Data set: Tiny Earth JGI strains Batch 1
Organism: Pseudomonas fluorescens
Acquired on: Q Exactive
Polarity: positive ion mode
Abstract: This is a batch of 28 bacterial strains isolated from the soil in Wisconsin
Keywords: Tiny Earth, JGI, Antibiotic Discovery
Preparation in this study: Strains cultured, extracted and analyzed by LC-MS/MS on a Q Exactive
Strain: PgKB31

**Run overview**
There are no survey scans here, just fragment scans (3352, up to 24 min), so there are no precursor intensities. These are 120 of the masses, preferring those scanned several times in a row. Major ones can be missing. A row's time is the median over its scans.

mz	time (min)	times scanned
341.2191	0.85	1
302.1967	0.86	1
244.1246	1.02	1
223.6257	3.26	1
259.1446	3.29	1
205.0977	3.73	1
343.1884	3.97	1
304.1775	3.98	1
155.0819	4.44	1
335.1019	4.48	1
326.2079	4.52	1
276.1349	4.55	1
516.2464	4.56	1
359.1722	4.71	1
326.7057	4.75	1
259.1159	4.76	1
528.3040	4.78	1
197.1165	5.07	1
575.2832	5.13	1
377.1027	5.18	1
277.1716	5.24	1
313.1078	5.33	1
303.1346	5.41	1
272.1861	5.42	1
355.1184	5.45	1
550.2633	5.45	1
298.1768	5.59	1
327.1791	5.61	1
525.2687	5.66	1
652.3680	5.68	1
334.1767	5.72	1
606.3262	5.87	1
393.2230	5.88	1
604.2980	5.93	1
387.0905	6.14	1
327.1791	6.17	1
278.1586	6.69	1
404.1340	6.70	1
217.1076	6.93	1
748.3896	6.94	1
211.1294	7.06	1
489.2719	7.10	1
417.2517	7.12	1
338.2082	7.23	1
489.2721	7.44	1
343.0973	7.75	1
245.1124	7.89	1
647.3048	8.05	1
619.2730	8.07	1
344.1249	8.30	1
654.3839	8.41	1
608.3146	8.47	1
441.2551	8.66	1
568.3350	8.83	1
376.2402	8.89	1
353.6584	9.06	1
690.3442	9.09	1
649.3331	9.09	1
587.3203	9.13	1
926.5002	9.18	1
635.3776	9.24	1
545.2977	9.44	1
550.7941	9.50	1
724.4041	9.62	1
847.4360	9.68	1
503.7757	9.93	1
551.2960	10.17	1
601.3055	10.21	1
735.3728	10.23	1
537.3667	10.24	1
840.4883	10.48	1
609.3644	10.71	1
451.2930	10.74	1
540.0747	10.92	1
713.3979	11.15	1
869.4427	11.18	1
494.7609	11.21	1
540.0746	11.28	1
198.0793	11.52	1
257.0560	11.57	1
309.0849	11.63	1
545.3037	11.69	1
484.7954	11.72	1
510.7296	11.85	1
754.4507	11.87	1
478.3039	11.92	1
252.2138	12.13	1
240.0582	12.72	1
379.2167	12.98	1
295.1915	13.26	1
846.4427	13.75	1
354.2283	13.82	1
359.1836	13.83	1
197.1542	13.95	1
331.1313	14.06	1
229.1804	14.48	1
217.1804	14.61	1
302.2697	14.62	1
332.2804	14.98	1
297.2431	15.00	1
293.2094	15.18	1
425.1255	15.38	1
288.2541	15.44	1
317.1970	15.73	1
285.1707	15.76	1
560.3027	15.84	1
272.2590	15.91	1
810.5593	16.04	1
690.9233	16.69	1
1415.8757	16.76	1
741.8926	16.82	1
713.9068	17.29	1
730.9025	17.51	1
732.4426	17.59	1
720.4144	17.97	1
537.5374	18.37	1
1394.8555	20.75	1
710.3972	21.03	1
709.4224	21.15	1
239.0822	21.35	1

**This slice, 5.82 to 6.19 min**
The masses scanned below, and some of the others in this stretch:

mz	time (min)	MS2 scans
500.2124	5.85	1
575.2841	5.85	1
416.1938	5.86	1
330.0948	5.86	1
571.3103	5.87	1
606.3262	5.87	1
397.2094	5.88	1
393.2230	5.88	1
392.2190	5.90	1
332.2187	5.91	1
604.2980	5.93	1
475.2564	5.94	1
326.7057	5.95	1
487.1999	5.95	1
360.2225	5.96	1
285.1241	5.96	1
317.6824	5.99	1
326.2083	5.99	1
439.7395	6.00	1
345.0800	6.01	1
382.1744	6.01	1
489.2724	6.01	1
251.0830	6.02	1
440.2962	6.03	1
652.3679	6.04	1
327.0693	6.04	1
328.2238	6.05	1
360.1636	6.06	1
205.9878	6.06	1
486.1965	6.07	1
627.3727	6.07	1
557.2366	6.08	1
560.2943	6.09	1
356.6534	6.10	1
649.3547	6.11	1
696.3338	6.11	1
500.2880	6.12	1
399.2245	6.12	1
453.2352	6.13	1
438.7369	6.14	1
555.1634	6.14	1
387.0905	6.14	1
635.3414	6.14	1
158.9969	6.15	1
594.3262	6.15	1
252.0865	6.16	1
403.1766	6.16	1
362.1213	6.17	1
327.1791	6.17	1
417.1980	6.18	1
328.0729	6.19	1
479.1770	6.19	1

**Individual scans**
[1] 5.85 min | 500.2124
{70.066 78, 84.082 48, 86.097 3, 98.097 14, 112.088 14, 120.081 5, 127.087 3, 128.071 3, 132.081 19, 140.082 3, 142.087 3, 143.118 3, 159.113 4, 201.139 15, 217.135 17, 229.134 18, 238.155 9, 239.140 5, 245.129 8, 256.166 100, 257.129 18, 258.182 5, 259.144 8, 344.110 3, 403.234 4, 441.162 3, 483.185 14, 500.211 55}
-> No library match. Formula: undetermined. Losses from the precursor: NH3 to 483.185. By mass alone: 132.081 C9H10N+, 112.088 C5H10N3+, 98.097 C6H12N+, 84.082 C5H10N+.

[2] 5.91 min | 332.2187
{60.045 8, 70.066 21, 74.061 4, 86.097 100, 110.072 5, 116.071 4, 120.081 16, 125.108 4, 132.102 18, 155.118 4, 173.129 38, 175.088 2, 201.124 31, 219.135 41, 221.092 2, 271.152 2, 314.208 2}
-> Ion C15H30N3O5+, likely [M+H]+ of C15H29N3O5; structure open. Estimated probability 0.99.
Peaks: 219.135 C9H19N2O4+; 201.124 C9H17N2O3+; 173.129 C8H17N2O2+; 132.102 C6H14NO2+; 120.081 C8H10N+; 110.072 C5H8N3+; 86.097 C5H12N+; 70.066 C4H8N+; 60.045 C2H6NO+
Chance of each structure for C15H29N3O5 [M+H]+: 0.11 Ile-Ser-Ile, CCC(C)C(N)C(=O)NC(CO)C(=O)NC(C(=O)O)C(C)CC; 0.06 Leu-Ser-Leu, CC(C)CC(N)C(=O)NC(CO)C(=O)NC(CC(C)C)C(=O)O; 0.04 Ile-Ser-Leu, CCC(C)C(N)C(=O)NC(CO)C(=O)NC(CC(C)C)C(=O)O; 0.04 Leu-Ser-Ile, CCC(C)C(NC(=O)C(CO)NC(=O)C(N)CC(C)C)C(=O)O; 0.75 not listed

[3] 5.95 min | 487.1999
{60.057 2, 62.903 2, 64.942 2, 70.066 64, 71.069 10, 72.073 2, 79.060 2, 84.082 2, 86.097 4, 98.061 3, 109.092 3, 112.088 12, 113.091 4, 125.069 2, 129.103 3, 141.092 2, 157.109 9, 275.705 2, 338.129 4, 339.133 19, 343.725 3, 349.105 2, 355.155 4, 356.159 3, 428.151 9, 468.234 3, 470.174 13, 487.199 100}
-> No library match. Formula: undetermined. Losses from the precursor: NH3 to 470.174. By mass alone: 157.109 C6H13N4O+, 112.088 C5H10N3+.

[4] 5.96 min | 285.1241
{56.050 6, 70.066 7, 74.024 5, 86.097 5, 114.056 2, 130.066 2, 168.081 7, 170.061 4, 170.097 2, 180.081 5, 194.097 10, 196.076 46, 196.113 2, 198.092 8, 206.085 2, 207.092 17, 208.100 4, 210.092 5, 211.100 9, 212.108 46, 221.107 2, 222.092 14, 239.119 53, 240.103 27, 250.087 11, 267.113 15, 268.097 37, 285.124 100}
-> Ion formula C16H17N2O3+; adduct and structure open. Estimated probability 1.00.
Peaks: 285.124 C16H17N2O3+ precursor; 268.097 C16H14NO3+ (loss of NH3); 267.113 C16H15N2O2+ (loss of H2O); 250.087 C16H12NO2+ (loss of H2O + NH3); 240.103 C15H14NO2+ (loss of CH3NO); 239.119 C15H15N2O+ (loss of CH2O2); 222.092 C15H12NO+ (loss of CH5NO2); 212.108 C14H14NO+ (loss of C2H3NO2); 211.100 C14H13NO+•; 210.092 C14H12NO+ (loss of C2H5NO2); 207.092 C14H11N2+ (loss of C2H6O3); 198.092 C13H12NO+ (loss of C3H5NO2); 196.113 C14H14N+ (loss of C2H3NO3); 196.076 C13H10NO+ (loss of C3H7NO2); 194.097 C14H12N+ (loss of C2H5NO3); 180.081 C13H10N+; 170.097 C12H12N+; 170.061 C11H8NO+; 168.081 C12H10N+; 74.024 C2H4NO2+; 70.066 C4H8N+; 56.050 C3H6N+

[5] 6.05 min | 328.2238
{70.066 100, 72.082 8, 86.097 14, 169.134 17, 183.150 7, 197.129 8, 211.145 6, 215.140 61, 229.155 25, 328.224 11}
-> Ion C16H30N3O4+, likely [M+H]+ of C16H29N3O4; structure open. Estimated probability 0.99.
Peaks: 328.224 C16H30N3O4+ precursor; 229.155 C11H21N2O3+ (loss of C5H9NO); 215.140 C10H19N2O3+; 211.145 C11H19N2O2+; 197.129 C10H17N2O2+; 183.150 C10H19N2O+; 169.134 C9H17N2O+; 86.097 C5H12N+; 72.082 C4H10N+; 70.066 C4H8N+
Chance of each structure for C16H29N3O4 [M+H]+: 0.28 Ile-Pro-Val, CCC(C)C(N)C(=O)N1CCCC1C(=O)NC(C(=O)O)C(C)C; 0.10 Leu-Pro-Val, CC(C)CC(N)C(=O)N1CCCC1C(=O)NC(C(=O)O)C(C)C; 0.03 CCC(C)C(NC(=O)C1CCCN1C(=O)C(N)C(C)C)C(=O)O; 0.59 not listed

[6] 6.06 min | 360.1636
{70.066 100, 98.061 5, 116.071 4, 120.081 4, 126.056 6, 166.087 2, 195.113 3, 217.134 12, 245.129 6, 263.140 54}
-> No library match. Formula: undetermined. By mass alone: 126.056 C6H8NO2+, 98.061 C5H8NO+.

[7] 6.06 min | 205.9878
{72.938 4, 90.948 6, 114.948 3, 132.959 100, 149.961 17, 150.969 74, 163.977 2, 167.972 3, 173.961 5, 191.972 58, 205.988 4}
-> Likely inorganic or metal-containing ion. Estimated probability 0.80.

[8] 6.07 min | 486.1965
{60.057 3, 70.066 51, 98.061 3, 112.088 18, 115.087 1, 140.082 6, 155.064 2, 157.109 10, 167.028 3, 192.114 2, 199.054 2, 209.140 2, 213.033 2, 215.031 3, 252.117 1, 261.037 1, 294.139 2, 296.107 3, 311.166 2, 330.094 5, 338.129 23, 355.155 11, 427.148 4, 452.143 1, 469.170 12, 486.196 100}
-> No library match. Formula: undetermined. Losses from the precursor: NH3 to 469.170. By mass alone: 157.109 C6H13N4O+, 140.082 C6H10N3O+, 112.088 C5H10N3+, 98.061 C5H8NO+.

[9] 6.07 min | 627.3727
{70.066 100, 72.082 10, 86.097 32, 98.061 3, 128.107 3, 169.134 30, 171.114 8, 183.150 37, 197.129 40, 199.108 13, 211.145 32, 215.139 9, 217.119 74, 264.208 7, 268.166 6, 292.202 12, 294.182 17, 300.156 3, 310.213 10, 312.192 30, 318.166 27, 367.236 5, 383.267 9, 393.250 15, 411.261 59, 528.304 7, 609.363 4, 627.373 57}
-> Tentatively CCC(C)C(NC(=O)C1CCCN1C(=O)C(N)C(C)C)C(=O)NC(C(=O)N1CCCC1C(=O)NC(C(=O)O)C(C)O)C(C)O or a related isomer (C29H50N6O9, [M+H]+). Estimated probability 0.52. Likely class: Polypeptides.
Peaks: 627.373 C29H51N6O9+ precursor; 609.363 C29H49N6O8+ (loss of H2O); 528.304 C24H42N5O8+ (loss of C5H9NO); 367.236 C18H31N4O4+; 318.166 C13H24N3O6+; 312.192 C15H26N3O4+; 310.213 C16H28N3O3+; 294.182 C15H24N3O3+; 292.202 C16H26N3O2+; 268.166 C13H22N3O3+; 264.208 C15H26N3O+; 217.119 C9H17N2O4+; 215.139 C10H19N2O3+; 211.145 C11H19N2O2+; 199.108 C9H15N2O3+; 197.129 C10H17N2O2+; 183.150 C10H19N2O+; 171.114 C8H15N2O2+; 169.134 C9H17N2O+; 86.097 C5H12N+; 72.082 C4H10N+; 70.066 C4H8N+
Chance of each structure for C29H50N6O9 [M+H]+: 0.12 CCC(C)C(NC(=O)C1CCCN1C(=O)C(N)C(C)C)C(=O)NC(C(=O)N1CCCC1C(=O)NC(C(=O)O)C(C)O)C(C)O; 0.03 CC(C)CC(NC(=O)C1CCCN1C(=O)C(N)C(C)C)C(=O)NC(C(=O)N1CCCC1C(=O)NC(C(=O)O)C(C)O)C(C)O (in silico); 0.85 not listed

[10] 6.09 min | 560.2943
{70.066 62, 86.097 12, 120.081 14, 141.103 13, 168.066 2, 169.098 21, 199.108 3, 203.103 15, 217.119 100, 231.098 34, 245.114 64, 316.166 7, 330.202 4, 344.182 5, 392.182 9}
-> Ion C24H42N5O10+, likely [M+H]+ of C24H41N5O10; structure open. Estimated probability 0.92. Likely class: Polypeptides.
Peaks: 344.182 C15H26N3O6+; 245.114 C10H17N2O5+; 231.098 C9H15N2O5+; 217.119 C9H17N2O4+; 203.103 C8H15N2O4+; 169.098 C8H13N2O2+; 141.103 C7H13N2O+; 120.081 C8H10N+; 86.097 C5H12N+; 70.066 C4H8N+
Chance of each structure for C24H41N5O10 [M+H]+: 0.09 CCC(C)C(NC(=O)C(CCC(=O)O)NC(=O)C(N)C(C)O)C(=O)N1CCCC1C(=O)NC(C(=O)O)C(C)O (in silico); 0.05 CC(C)CC(NC(=O)C(CCC(=O)O)NC(=O)C(N)C(C)O)C(=O)N1CCCC1C(=O)NC(C(=O)O)C(C)O (in silico); 0.86 not listed

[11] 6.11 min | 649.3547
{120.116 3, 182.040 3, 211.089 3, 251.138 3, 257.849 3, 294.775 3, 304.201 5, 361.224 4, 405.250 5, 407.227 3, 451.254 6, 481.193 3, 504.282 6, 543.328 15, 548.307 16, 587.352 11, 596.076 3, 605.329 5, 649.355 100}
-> Comes out with scan 9, and together they fit one molecule, C29H50N6O9, as [M+H]+ there and [M+Na]+ here. Tentatively CCC(C)C(NC(=O)C1CCCN1C(=O)C(N)C(C)C)C(=O)NC(C(=O)N1CCCC1C(=O)NC(C(=O)O)C(C)O)C(C)O or a related isomer (C29H50N6O9, [M+Na]+). Estimated probability 0.52.
Peaks: 649.355 C29H50N6NaO9+ precursor; 605.329 C27H46N6NaO8+ (loss of C2H4O); 548.307 C25H43N5NaO7+; 481.193 C19H30N4NaO9+; 361.224 C18H33O7+; 304.201 C15H27N3NaO2+; 251.138 C11H20N2NaO3+
Chance of each structure for C29H50N6O9 [M+Na]+: 0.18 CCC(C)C(NC(=O)C1CCCN1C(=O)C(N)C(C)C)C(=O)NC(C(=O)N1CCCC1C(=O)NC(C(=O)O)C(C)O)C(C)O; 0.82 not listed

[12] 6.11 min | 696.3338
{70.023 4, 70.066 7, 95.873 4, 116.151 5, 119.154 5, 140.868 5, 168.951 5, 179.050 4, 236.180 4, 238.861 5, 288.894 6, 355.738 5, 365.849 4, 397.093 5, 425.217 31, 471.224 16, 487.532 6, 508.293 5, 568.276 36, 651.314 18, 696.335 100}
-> Tentatively CC(N)C(=O)NC(C(=O)N1CCCC1C(=O)NC(Cc1ccc(O)cc1)C(=O)N1CCCC1C(=O)NC(CCC(N)=O)C(=O)O)C(C)C or a related isomer (C32H47N7O9, [M+Na]+). This scan alone may not settle the call. Estimated probability 0.50.
Peaks: 696.335 C32H47N7NaO9+ precursor; 651.314 C31H44N6NaO8+ (loss of CH3NO); 397.093 C21H17O8+; 179.050 C13H7O+; 70.066 C4H8N+
Chance of each structure for C32H47N7O9 [M+Na]+: 0.38 CC(N)C(=O)NC(C(=O)N1CCCC1C(=O)NC(Cc1ccc(O)cc1)C(=O)N1CCCC1C(=O)NC(CCC(N)=O)C(=O)O)C(C)C; 0.04 CC(=O)NCCCCC(N)C(=O)N1CCCC1C(=O)NC(Cc1ccc(O)cc1)C(=O)N1CCCC1C(=O)NC(CCC(N)=O)C(=O)O (in silico); 0.58 not listed

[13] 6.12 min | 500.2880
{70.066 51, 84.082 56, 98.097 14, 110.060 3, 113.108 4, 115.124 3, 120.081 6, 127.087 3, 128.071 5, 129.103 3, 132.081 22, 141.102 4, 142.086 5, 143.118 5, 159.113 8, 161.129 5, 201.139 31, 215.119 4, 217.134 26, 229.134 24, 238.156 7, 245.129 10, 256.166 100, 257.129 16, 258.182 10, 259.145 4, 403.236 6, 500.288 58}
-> Tentative composition C26H38N5O5+. Estimated probability 0.63.
Peaks: 500.288 C26H38N5O5+ precursor; 403.236 C21H31N4O4+ (loss of C5H7NO); 259.145 C15H19N2O2+; 258.182 C12H24N3O3+; 257.129 C15H17N2O2+; 256.166 C12H22N3O3+; 245.129 C14H17N2O2+; 238.156 C12H20N3O2+; 229.134 C14H17N2O+; 217.134 C13H17N2O+; 201.139 C13H17N2+; 161.129 C7H17N2O2+; 159.113 C7H15N2O2+; 143.118 C7H15N2O+; 142.086 C7H12NO2+; 132.081 C9H10N+; 128.071 C6H10NO2+; 120.081 C8H10N+; 113.108 C6H13N2+; 98.097 C6H12N+; 84.082 C5H10N+; 70.066 C4H8N+

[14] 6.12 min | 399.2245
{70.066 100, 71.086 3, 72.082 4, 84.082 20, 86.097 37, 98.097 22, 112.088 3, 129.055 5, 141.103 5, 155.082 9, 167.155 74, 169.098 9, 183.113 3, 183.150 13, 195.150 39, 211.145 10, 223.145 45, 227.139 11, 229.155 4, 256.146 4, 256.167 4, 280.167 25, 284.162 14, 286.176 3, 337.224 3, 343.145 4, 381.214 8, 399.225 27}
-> Ion C18H31N4O6+, likely [M+H]+ of C18H30N4O6; structure open. Estimated probability 0.90.
Peaks: 399.225 C18H31N4O6+ precursor; 381.214 C18H29N4O5+ (loss of H2O); 284.162 C13H22N3O4+; 280.167 C14H22N3O3+; 227.139 C11H19N2O3+; 223.145 C12H19N2O2+; 211.145 C11H19N2O2+; 195.150 C11H19N2O+; 183.150 C10H19N2O+; 169.098 C8H13N2O2+; 167.155 C10H19N2+; 155.082 C7H11N2O2+; 141.103 C7H13N2O+; 129.055 C6H9O3+; 98.097 C6H12N+; 86.097 C5H12N+; 84.082 C5H10N+; 70.066 C4H8N+

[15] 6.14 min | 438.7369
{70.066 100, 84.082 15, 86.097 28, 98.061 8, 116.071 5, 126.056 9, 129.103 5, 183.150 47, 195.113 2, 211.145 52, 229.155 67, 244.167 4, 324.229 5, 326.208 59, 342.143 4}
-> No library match. Formula: undetermined. By mass alone: 129.103 C6H13N2O+, 126.056 C6H8NO2+, 116.071 C5H10NO2+, 98.061 C5H8NO+, 86.097 C5H12N+, 84.082 C5H10N+.

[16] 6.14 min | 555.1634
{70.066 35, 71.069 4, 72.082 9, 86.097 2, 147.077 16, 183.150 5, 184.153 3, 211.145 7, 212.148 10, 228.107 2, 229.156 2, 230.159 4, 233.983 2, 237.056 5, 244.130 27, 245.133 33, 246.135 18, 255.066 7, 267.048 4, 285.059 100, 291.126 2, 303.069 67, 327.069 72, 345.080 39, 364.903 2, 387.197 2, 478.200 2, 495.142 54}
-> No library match. Candidate ion formulas, none certain: C28H31N2O6S2+ 0.26; C28H23N6O7+ 0.08. Losses from the precursor: C2H4O2 to 495.142. By mass alone: 147.077 C5H11N2O3+.

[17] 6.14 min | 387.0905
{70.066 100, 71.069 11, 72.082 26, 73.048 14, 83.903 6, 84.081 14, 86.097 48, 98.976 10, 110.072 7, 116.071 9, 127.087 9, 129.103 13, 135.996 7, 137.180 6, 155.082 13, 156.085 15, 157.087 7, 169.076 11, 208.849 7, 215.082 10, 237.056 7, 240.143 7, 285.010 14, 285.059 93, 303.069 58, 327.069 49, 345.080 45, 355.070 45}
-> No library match. Formula: undetermined. Losses from the precursor: C2H2O to 345.080, C2H4O2 to 327.069. By mass alone: 155.082 C7H11N2O2+, 129.103 C6H13N2O+, 127.087 C6H11N2O+, 116.071 C5H10NO2+, 110.072 C5H8N3+, 86.097 C5H12N+, 84.081 C5H10N+.

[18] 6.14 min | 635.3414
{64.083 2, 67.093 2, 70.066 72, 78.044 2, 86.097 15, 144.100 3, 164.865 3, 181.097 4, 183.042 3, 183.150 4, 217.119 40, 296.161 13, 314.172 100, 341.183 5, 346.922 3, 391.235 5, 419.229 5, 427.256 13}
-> Ion C30H47N6O9+, likely [M+H]+ of C30H46N6O9; structure open. Estimated probability 0.77.
Peaks: 427.256 C20H35N4O6+; 341.183 C15H25N4O5+; 314.172 C14H24N3O5+; 296.161 C14H22N3O4+; 217.119 C9H17N2O4+; 86.097 C5H12N+; 70.066 C4H8N+
Chance of each structure for C30H46N6O9 [M+H]+: 0.12 CC(C)CC(NC(=O)C1CCCN1C(=O)C1CCC(=O)N1)C(=O)N1CCCC1C(=O)N1CCCC1C(=O)NC(C(=O)O)C(C)O (in silico); 0.88 not listed

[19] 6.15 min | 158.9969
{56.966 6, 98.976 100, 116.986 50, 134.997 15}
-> Likely inorganic or metal-containing ion. Estimated probability 0.80.

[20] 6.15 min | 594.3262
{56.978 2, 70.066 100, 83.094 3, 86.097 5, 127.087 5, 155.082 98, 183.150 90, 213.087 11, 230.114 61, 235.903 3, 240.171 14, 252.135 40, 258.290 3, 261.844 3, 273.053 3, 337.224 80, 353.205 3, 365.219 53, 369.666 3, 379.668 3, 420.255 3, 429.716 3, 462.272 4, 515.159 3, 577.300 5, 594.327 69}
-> Tentatively CCC(C)C(NC(=O)C1CCCN1C(=O)CNC(=O)C1CCCN1)C(=O)N1CCCC1C(=O)NC(CC(N)=O)C(=O)O or a related isomer (C27H43N7O8, [M+H]+). Estimated probability 0.55.
Peaks: 594.327 C27H44N7O8+ precursor; 577.300 C27H41N6O8+ (loss of NH3); 252.135 C12H18N3O3+; 240.171 C12H22N3O2+; 230.114 C9H16N3O4+; 213.087 C9H13N2O4+; 183.150 C10H19N2O+; 155.082 C7H11N2O2+; 127.087 C6H11N2O+; 86.097 C5H12N+; 70.066 C4H8N+

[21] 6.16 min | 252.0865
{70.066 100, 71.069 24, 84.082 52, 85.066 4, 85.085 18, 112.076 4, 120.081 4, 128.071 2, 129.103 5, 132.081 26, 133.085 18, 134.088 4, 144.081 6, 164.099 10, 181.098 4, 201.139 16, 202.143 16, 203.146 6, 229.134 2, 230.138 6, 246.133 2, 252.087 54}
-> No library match. Formula: undetermined. By mass alone: 144.081 C10H10N+, 132.081 C9H10N+, 84.082 C5H10N+.

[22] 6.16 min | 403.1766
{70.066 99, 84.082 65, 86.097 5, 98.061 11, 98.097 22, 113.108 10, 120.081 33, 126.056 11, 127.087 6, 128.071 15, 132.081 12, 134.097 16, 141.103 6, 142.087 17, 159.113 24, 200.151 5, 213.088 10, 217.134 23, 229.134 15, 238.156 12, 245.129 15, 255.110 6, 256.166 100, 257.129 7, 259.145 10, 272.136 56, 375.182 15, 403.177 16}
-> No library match. Formula: undetermined. Losses from the precursor: CO to 375.182. By mass alone: 159.113 C7H15N2O2+, 142.087 C7H12NO2+, 141.103 C7H13N2O+, 134.097 C9H12N+, 132.081 C9H10N+, 128.071 C6H10NO2+, 127.087 C6H11N2O+, 126.056 C6H8NO2+, 120.081 C8H10N+, 113.108 C6H13N2+, 98.097 C6H12N+, 98.061 C5H8NO+, 86.097 C5H12N+, 84.082 C5H10N+.

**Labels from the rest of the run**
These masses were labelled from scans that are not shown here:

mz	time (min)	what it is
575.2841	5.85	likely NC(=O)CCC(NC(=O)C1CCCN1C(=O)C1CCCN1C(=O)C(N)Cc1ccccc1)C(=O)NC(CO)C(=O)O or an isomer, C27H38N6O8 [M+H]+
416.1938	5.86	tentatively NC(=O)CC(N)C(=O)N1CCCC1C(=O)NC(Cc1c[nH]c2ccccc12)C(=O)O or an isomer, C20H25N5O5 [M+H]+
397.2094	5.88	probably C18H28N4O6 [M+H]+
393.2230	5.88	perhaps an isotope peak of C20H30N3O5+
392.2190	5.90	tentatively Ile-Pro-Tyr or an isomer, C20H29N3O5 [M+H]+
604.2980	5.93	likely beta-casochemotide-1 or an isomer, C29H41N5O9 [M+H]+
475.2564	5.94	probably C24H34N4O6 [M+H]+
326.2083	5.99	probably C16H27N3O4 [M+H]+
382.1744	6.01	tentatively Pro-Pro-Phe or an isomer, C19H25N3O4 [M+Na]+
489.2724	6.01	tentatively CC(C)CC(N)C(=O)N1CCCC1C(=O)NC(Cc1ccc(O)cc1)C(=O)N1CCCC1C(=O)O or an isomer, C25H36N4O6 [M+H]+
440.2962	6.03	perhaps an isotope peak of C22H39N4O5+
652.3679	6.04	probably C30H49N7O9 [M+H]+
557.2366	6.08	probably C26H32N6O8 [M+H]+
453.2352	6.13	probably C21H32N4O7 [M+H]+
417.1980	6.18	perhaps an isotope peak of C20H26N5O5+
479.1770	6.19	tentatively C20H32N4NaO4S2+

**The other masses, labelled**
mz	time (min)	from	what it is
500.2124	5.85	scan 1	unlabelled
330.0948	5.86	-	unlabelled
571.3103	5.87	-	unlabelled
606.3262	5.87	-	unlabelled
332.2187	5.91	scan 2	probably C15H29N3O5 [M+H]+
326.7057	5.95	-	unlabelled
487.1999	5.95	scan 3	unlabelled
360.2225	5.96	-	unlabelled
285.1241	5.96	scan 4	C16H17N2O3+
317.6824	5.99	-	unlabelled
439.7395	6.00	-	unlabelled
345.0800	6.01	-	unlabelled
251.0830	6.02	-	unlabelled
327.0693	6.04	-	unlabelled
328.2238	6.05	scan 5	probably C16H29N3O4 [M+H]+
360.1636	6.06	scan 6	unlabelled
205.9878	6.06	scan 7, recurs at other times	probably an inorganic or metal-containing ion (perhaps background, or a peak's tail)
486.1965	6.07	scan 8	unlabelled
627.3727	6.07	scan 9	tentatively CCC(C)C(NC(=O)C1CCCN1C(=O)C(N)C(C)C)C(=O)NC(C(=O)N1CCCC1C(=O)NC(C(=O)O)C(C)O)C(C)O or an isomer, C29H50N6O9 [M+H]+
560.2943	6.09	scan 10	probably C24H41N5O10 [M+H]+
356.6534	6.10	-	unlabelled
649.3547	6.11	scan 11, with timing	probably [M+Na]+ of the molecule that gives 627.3727 (C29H50N6O9)
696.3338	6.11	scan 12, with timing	tentatively CC(N)C(=O)NC(C(=O)N1CCCC1C(=O)NC(Cc1ccc(O)cc1)C(=O)N1CCCC1C(=O)NC(CCC(N)=O)C(=O)O)C(C)C or an isomer, C32H47N7O9 [M+Na]+, though it may just be [M+2Na-H]+ of the molecule that gives 652.3679 (C30H49N7O9)
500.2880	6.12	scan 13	tentatively C26H38N5O5+
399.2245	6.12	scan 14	probably C18H30N4O6 [M+H]+
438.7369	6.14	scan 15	unlabelled
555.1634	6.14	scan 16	unlabelled
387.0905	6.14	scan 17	unlabelled
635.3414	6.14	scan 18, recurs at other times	probably C30H46N6O9 [M+H]+ (perhaps background, or a peak's tail)
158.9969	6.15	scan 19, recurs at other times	probably an inorganic or metal-containing ion (perhaps background, or a peak's tail)
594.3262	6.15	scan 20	tentatively CCC(C)C(NC(=O)C1CCCN1C(=O)CNC(=O)C1CCCN1)C(=O)N1CCCC1C(=O)NC(CC(N)=O)C(=O)O or an isomer, C27H43N7O8 [M+H]+
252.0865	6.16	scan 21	unlabelled
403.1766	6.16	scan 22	unlabelled
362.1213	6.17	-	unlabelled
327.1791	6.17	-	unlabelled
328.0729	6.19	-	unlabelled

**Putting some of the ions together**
- At 6.07 min, 2 masses probably come from one molecule, tentatively CCC(C)C(NC(=O)C1CCCN1C(=O)C(N)C(C)C)C(=O)NC(C(=O)N1CCCC1C(=O)NC(C(=O)O)C(C)O)C(C)O or an isomer (C29H50N6O9): 627.3727 [M+H]+ and 649.3547 [M+Na]+.